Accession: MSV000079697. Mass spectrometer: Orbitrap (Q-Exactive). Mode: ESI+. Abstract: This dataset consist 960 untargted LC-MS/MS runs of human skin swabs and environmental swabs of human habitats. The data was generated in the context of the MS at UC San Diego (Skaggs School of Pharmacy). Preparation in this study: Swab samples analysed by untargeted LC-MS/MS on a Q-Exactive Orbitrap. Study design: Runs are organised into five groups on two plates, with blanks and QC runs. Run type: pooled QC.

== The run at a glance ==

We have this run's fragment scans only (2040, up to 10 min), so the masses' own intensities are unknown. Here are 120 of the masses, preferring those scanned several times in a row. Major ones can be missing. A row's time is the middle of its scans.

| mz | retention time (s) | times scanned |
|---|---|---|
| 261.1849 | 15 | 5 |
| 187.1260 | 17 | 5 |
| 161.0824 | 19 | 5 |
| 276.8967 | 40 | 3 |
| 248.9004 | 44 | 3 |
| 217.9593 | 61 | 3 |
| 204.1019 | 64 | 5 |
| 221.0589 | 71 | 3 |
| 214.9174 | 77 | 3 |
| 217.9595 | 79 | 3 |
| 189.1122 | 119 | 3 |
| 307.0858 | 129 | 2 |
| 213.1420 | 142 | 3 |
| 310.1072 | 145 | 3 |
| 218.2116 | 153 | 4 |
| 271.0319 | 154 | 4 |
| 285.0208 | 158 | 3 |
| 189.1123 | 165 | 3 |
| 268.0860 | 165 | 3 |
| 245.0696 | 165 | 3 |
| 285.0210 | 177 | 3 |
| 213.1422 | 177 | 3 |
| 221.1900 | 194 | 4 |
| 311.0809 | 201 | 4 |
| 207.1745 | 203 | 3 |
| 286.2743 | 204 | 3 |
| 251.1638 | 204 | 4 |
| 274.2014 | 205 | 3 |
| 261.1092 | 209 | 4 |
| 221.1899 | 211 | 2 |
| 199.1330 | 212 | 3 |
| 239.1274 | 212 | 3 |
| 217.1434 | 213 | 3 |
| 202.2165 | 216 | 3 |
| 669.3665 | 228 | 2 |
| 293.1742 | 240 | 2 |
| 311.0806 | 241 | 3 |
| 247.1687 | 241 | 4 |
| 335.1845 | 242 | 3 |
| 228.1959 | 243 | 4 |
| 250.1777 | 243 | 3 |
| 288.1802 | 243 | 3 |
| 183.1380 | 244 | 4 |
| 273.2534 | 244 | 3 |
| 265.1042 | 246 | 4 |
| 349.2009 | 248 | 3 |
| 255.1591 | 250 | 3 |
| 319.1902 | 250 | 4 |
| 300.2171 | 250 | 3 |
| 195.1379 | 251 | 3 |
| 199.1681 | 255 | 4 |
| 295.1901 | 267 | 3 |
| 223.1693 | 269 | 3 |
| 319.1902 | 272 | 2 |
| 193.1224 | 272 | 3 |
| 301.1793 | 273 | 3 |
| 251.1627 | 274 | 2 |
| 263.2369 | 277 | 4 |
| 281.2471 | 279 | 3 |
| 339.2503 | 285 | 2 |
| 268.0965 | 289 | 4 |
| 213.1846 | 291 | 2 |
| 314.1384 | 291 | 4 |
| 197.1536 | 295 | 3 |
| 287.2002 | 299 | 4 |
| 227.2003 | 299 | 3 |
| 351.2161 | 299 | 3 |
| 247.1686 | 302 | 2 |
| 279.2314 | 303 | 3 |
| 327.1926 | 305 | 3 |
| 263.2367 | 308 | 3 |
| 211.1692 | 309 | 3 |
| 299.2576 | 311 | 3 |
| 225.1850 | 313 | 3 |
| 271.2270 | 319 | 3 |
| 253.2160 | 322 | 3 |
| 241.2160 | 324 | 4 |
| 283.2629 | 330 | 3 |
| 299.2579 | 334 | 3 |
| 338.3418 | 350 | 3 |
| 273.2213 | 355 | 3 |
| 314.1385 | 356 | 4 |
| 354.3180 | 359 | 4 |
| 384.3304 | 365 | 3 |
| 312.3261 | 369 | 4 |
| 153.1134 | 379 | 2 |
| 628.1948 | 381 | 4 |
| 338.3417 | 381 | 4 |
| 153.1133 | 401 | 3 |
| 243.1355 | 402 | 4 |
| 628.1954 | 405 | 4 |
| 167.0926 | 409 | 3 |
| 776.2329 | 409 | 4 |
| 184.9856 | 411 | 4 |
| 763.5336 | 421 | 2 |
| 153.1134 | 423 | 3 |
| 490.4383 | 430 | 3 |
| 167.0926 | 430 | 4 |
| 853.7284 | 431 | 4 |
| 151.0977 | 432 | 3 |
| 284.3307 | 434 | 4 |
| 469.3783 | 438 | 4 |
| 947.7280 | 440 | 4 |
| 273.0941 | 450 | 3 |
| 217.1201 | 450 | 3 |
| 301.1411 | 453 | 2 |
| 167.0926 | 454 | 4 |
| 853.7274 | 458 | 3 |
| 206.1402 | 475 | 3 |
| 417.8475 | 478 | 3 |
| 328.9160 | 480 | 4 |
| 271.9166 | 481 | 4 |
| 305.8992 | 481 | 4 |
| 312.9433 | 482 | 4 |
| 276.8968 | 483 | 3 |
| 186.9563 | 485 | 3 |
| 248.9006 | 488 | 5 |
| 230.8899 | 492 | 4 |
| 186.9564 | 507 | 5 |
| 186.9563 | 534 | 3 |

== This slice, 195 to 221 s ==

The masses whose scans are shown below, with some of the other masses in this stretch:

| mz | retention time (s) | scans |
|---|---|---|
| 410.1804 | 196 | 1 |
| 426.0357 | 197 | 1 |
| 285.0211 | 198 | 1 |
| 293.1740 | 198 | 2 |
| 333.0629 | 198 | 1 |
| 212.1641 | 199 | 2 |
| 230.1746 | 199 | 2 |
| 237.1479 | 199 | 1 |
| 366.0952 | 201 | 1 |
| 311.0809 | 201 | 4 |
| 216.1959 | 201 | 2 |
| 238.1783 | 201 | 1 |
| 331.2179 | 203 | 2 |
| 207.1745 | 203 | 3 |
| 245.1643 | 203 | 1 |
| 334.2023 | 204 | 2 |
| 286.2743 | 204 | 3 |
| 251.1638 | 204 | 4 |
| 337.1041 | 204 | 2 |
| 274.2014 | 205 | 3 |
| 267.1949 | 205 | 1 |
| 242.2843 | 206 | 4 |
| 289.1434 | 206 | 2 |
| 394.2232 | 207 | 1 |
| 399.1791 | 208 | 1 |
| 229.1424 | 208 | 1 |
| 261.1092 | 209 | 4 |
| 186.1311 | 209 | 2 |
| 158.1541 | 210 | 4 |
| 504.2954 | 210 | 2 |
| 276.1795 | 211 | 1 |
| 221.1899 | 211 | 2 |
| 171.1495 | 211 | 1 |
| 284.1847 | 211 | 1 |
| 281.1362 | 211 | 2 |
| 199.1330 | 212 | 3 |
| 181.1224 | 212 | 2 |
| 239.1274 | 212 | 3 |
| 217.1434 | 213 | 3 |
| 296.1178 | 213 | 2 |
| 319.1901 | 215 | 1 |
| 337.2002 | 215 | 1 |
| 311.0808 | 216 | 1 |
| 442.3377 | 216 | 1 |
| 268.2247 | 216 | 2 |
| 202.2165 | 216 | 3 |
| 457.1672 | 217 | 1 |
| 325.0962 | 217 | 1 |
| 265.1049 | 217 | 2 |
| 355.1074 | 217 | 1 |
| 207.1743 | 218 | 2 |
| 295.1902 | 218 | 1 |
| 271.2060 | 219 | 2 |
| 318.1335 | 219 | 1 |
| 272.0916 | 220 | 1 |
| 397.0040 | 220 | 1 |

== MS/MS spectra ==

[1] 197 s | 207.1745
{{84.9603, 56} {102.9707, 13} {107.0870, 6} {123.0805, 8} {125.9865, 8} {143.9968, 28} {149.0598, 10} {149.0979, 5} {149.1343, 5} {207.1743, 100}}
Ion C14H23O+, likely [M+H]+ of C14H22O; structure open.

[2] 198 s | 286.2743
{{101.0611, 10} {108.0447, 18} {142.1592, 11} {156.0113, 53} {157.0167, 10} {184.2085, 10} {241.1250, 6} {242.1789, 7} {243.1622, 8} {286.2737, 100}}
Best ion formula, uncertain: C17H36NO2+.

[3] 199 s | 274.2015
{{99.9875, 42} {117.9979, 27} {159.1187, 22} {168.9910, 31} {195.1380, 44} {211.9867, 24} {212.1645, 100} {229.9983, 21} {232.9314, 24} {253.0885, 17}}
Best ion formula, uncertain: C14H28NO4+. Some main peaks are unassigned, so the spectrum may be mixed.

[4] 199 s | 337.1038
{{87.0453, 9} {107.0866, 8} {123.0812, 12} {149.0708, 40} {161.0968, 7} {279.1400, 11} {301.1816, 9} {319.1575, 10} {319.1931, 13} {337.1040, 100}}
The ion is C18H18NaO5+. Another ion of the same compound would help confirm this.

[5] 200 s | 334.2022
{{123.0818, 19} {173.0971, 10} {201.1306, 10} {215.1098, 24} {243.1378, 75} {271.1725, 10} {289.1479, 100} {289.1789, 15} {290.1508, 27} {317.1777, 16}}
Neutral losses: NH3 to 317.1777.

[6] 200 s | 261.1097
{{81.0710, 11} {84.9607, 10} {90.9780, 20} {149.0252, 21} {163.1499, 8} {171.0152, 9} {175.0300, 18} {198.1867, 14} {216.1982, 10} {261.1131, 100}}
No confident match or formula.

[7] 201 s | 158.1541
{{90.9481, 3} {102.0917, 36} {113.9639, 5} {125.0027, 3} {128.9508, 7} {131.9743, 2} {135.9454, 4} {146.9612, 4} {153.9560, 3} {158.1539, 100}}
Ion C9H20NO+, likely [M+H]+ of C9H19NO; structure open. Estimated probability 0.97.
Fragment ions:
- 158.1539: C9H20NO+ (precursor)
- 102.0917: C5H12NO+

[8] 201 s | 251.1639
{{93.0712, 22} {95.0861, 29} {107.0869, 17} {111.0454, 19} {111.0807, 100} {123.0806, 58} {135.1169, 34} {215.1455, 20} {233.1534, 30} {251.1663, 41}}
Ion C15H23O3+, likely [M+H]+ of C15H22O3; structure open. Estimated probability 0.95.
Fragment ions:
- 251.1663: C15H23O3+ (precursor)
- 233.1534: C15H21O2+
- 135.1169: C10H15+
- 123.0806: C8H11O+
- 111.0807: C7H11O+
- 95.0861: C7H11+

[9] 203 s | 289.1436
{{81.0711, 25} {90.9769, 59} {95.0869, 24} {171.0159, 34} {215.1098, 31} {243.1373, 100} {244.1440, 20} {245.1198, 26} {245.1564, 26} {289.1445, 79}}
The ion is C17H21O4+.

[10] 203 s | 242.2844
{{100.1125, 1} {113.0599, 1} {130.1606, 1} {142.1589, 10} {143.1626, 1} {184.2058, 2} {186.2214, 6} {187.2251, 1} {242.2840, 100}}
Best structure, with high confidence: Tetrabutylammonium, CCCC[N+](CCCC)(CCCC)CCCC (C16H36N, [M]+). Estimated probability 0.97.
Candidates for C16H36N [M]+, with the chance of each:
- Tetrabutylammonium, CCCC[N+](CCCC)(CCCC)CCCC: 97%
- something else: 3%
Fragment ions:
- 242.2840: C16H36N+ (precursor)
- 186.2214: C12H28N+
- 184.2058: C12H26N+
- 142.1589: C9H20N+
- 100.1125: C6H14N+

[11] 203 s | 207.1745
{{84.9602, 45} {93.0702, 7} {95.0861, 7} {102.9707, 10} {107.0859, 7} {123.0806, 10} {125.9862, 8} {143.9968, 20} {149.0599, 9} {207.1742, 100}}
Ion C14H23O+, likely [M+H]+ of C14H22O; structure open.

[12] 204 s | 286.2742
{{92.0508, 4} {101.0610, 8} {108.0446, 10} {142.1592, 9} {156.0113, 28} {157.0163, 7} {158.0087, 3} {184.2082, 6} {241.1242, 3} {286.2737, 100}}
Best ion formula, uncertain: C17H36NO2+.

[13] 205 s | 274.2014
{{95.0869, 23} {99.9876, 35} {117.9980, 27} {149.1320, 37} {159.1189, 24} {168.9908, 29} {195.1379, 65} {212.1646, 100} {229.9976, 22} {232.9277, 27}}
Best ion formula, uncertain: C14H28NO4+. Some main peaks are unassigned, so the spectrum may be mixed.

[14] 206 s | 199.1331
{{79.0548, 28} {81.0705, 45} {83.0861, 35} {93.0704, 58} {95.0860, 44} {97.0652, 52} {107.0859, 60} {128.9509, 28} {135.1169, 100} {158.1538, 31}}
Ion C11H19O3+, likely [M+H]+ of C11H18O3; structure open. Estimated probability 0.74.
Fragment ions:
- 135.1169: C10H15+
- 107.0859: C8H11+
- 97.0652: C6H9O+
- 95.0860: C7H11+
- 93.0704: C7H9+
- 83.0861: C6H11+
- 81.0705: C6H9+
- 79.0548: C6H7+

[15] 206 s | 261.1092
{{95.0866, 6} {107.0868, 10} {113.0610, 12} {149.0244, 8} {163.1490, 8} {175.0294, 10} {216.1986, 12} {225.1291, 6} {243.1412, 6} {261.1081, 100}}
Unknown.

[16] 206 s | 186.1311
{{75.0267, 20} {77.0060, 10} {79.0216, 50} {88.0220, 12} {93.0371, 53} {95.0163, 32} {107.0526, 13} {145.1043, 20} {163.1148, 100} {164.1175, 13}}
No confident match or formula.

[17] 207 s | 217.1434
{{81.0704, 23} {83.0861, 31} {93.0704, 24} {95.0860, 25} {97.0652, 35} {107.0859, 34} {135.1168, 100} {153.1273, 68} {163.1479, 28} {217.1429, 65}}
[M+H]+ of C11H20O4, probably Undecanedioic acid, O=C(O)CCCCCCCCCC(=O)O. Estimated probability 0.83.
Candidates for C11H20O4 [M+H]+, with the chance of each:
- Undecanedioic acid, O=C(O)CCCCCCCCCC(=O)O: 83%
- something else: 17%
Fragment ions:
- 217.1429: C11H21O4+ (precursor)
- 153.1273: C10H17O+
- 135.1168: C10H15+
- 107.0859: C8H11+
- 97.0652: C6H9O+
- 95.0860: C7H11+
- 93.0704: C7H9+
- 83.0861: C6H11+
- 81.0704: C6H9+

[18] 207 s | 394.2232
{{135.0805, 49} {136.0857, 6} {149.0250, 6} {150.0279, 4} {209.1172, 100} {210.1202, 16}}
[M+NH4]+ of C21H28O6, probably Bisphenol A bis(2,3-dihydroxypropyl) ether, CC(C)(c1ccc(OCC(O)CO)cc1)c1ccc(OCC(O)CO)cc1. Estimated probability 0.90. Class: Benzene and substituted derivatives.
Candidates for C21H28O6 [M+NH4]+, with the chance of each:
- Bisphenol A bis(2,3-dihydroxypropyl) ether, CC(C)(c1ccc(OCC(O)CO)cc1)c1ccc(OCC(O)CO)cc1: 90%
- something else: 10%
Fragment ions:
- 209.1172: C12H17O3+ from *C(C)(C)c1ccc(OCC(O)CO)cc1
- 135.0805: C9H11O+

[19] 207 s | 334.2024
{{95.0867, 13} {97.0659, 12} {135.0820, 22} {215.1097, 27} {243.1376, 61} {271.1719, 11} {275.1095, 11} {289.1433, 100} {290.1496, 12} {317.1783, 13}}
Tentative formulas, best first: C19H28NO4+, score 0.25.

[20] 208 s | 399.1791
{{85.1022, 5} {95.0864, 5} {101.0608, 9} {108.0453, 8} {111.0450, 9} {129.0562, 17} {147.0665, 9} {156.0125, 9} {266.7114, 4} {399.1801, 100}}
Comes out with scan 18, and together they fit one molecule, C21H28O6, as [M+NH4]+ there and [M+Na]+ here. That would make the ion C21H28NaO6+.

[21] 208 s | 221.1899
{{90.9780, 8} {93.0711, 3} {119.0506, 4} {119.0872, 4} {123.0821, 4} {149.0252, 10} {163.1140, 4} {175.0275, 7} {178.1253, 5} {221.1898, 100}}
Ion C15H25O+, likely [M+H]+ of C15H24O; structure open.

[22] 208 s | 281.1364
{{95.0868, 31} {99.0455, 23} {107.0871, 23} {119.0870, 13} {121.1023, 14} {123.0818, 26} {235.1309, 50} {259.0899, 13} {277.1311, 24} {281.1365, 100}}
Best ion formula, uncertain: C13H22NaO5+. Another ion of the same compound would help confirm this.

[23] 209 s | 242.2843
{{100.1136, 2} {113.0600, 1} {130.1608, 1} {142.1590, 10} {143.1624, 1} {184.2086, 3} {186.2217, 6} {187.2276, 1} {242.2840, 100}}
[M]+ of C16H36N, probably Tetrabutylammonium, CCCC[N+](CCCC)(CCCC)CCCC. Estimated probability 0.88. Class: Organonitrogen compounds. A better scan would help confirm this.
Candidates for C16H36N [M]+, with the chance of each:
- Tetrabutylammonium, CCCC[N+](CCCC)(CCCC)CCCC: 88%
- something else: 12%
Fragment ions:
- 242.2840: C16H36N+ (precursor)
- 186.2217: C12H28N+
- 142.1590: C9H20N+

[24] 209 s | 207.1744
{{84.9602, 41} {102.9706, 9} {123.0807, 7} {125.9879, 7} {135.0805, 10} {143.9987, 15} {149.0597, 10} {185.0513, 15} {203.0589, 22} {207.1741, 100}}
Ion C14H23O+, likely [M+H]+ of C14H22O; structure open.

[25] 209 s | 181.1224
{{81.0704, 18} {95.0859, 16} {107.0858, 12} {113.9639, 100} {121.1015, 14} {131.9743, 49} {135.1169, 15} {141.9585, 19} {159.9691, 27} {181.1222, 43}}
Ion C11H17O2+, likely [M+H]+ of C11H16O2; structure open. Some main peaks are unassigned, so the spectrum may be mixed.

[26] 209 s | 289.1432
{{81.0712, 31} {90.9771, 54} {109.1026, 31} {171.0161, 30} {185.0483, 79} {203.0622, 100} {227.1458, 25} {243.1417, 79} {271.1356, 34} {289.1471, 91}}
Unknown.

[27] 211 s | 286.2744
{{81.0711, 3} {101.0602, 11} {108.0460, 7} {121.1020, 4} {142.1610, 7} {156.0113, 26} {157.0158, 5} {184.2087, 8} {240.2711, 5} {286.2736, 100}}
Best ion formula, uncertain: C17H36NO2+.

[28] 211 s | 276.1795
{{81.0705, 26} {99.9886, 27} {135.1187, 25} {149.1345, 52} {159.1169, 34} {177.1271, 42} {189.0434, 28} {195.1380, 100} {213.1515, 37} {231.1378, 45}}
Low-mass fragments fit 159.1169 C12H15+, 81.0705 C6H9+.

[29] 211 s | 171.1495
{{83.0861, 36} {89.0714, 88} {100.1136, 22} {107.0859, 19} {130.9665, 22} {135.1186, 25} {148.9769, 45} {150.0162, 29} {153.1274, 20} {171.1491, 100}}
Ion C9H19N2O+, likely [M+H]+ of C9H18N2O; structure open. Estimated probability 0.89.
Candidates for C9H18N2O [M+H]+, with the chance of each:
- 1-Cyclohexyl-3-ethylurea, CCNC(=O)NC1CCCCC1: 12%
- something else: 88%
Fragment ions:
- 171.1491: C9H19N2O+ (precursor)
- 107.0859: C8H11+
- 89.0714: C3H9N2O+
- 83.0861: C6H11+

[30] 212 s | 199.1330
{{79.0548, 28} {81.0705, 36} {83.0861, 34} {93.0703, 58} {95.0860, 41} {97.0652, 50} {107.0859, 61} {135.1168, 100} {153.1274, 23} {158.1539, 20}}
Elutes with scan 17, and the two masses fit one molecule, C11H20O4, as [M+H]+ there and [M+H-H2O]+ here. That would make the ion C11H19O3+.
Fragment ions:
- 153.1274: C10H17O+
- 135.1168: C10H15+
- 107.0859: C8H11+
- 97.0652: C6H9O+
- 95.0860: C7H11+
- 93.0703: C7H9+
- 83.0861: C6H11+
- 81.0705: C6H9+
- 79.0548: C6H7+

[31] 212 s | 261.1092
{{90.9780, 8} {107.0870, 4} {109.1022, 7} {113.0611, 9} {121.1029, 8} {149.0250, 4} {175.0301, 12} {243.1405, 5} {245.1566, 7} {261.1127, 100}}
Low-mass fragments fit 109.1022 C8H13+.

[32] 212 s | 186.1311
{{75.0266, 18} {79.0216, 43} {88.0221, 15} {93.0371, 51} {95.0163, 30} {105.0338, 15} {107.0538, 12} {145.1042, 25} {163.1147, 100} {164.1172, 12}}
Not annotated.

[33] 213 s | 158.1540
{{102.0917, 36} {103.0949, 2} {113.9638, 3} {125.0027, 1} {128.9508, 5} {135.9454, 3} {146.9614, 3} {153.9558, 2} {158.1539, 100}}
Ion C9H20NO+, likely [M+H]+ of C9H19NO; structure open. Estimated probability 0.97.
Fragment ions:
- 158.1539: C9H20NO+ (precursor)
- 102.0917: C5H12NO+

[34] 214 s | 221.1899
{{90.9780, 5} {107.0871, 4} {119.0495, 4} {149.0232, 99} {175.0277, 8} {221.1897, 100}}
The ion is C15H25O+. A better scan would help confirm this.

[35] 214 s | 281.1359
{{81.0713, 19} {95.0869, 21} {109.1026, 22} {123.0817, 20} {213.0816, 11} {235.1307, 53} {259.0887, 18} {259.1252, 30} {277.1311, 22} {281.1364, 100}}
Best ion formula, uncertain: C13H22NaO5+. Another ion of the same compound would help confirm this.

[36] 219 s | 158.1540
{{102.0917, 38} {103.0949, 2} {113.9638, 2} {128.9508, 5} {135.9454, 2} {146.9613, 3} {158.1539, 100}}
Ion C9H20NO+, likely [M+H]+ of C9H19NO; structure open. Estimated probability 0.97.
Fragment ions:
- 158.1539: C9H20NO+ (precursor)
- 102.0917: C5H12NO+

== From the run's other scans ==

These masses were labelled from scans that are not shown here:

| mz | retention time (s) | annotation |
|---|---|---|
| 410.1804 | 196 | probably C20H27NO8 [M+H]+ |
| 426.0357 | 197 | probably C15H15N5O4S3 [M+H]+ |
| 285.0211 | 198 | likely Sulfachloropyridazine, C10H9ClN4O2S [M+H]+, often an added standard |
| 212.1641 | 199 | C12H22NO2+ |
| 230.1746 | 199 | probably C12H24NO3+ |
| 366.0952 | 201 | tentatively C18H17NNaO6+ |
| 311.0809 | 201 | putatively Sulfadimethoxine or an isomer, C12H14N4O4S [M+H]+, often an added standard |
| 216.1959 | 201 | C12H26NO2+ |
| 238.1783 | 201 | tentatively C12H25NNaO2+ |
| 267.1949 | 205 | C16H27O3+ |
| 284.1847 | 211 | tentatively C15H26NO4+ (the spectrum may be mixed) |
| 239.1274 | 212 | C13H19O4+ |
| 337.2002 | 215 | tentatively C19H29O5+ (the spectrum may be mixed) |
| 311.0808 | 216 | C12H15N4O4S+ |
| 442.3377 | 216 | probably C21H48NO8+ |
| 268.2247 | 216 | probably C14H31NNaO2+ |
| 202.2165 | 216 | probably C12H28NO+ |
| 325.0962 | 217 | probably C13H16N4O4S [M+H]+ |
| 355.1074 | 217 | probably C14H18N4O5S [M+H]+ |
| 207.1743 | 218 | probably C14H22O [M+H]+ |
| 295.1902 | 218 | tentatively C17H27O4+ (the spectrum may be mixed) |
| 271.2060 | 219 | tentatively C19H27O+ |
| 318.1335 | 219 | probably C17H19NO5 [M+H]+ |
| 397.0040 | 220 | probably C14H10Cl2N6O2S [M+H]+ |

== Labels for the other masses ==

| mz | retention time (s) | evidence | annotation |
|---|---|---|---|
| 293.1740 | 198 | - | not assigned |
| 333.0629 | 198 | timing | probably [M+Na]+ of the molecule that gives 311.0809 (putatively Sulfadimethoxine or an isomer), often an added standard |
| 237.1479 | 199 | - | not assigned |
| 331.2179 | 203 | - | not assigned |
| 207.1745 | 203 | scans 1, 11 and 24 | probably C14H22O [M+H]+ |
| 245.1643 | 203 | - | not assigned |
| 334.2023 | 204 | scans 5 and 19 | not assigned |
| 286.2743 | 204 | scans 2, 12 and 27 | tentatively C17H36NO2+ |
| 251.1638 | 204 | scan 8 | probably C15H22O3 [M+H]+ |
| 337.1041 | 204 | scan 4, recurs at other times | probably C18H18NaO5+ (perhaps background, or a peak's tail) |
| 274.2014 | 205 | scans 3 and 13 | tentatively C14H28NO4+ (the spectrum may be mixed) |
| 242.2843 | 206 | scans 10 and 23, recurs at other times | Tetrabutylammonium, C16H36N [M]+, usually a lab contaminant (perhaps background, or a peak's tail) |
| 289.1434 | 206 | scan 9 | probably C17H21O4+ |
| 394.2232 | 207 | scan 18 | likely Bisphenol A bis(2,3-dihydroxypropyl) ether, C21H28O6 [M+NH4]+, usually a lab contaminant |
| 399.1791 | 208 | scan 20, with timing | probably [M+Na]+ of the molecule that gives 394.2232 (likely Bisphenol A bis(2,3-dihydroxypropyl) ether), usually a lab contaminant |
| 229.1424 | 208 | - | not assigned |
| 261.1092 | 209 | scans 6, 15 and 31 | not assigned |
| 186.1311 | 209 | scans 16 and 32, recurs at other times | not assigned (perhaps background, or a peak's tail) |
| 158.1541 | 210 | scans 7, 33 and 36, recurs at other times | probably C9H19NO [M+H]+ (perhaps background, or a peak's tail) |
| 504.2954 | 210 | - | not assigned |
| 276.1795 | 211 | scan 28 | not assigned |
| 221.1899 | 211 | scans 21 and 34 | probably C15H24O [M+H]+ |
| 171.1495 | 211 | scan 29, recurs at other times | probably C9H18N2O [M+H]+ (perhaps background, or a peak's tail) |
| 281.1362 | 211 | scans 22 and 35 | tentatively C13H22NaO5+ |
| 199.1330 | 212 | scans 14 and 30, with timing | probably [M+H-H2O]+ of the molecule that gives 217.1434 (likely Undecanedioic acid) |
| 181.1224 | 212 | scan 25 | probably C11H16O2 [M+H]+ (the spectrum may be mixed) |
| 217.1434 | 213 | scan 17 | likely Undecanedioic acid, C11H20O4 [M+H]+ |
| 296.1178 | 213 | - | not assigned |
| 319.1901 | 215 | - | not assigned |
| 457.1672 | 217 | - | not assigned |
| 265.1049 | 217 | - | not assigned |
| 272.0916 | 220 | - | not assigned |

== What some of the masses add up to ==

- At 201 s, 2 masses probably come from one molecule, putatively Sulfadimethoxine or an isomer (C12H14N4O4S), often an added standard: 311.0809 [M+H]+ and 333.0629 [M+Na]+.
- At 207 s, 2 masses probably come from one molecule, likely Bisphenol A bis(2,3-dihydroxypropyl) ether (C21H28O6), usually a lab contaminant: 394.2232 [M+NH4]+ and 399.1791 [M+Na]+.
- At 213 s, 2 masses probably come from one molecule, likely Undecanedioic acid (C11H20O4): 217.1434 [M+H]+ and 199.1330 [M+H-H2O]+.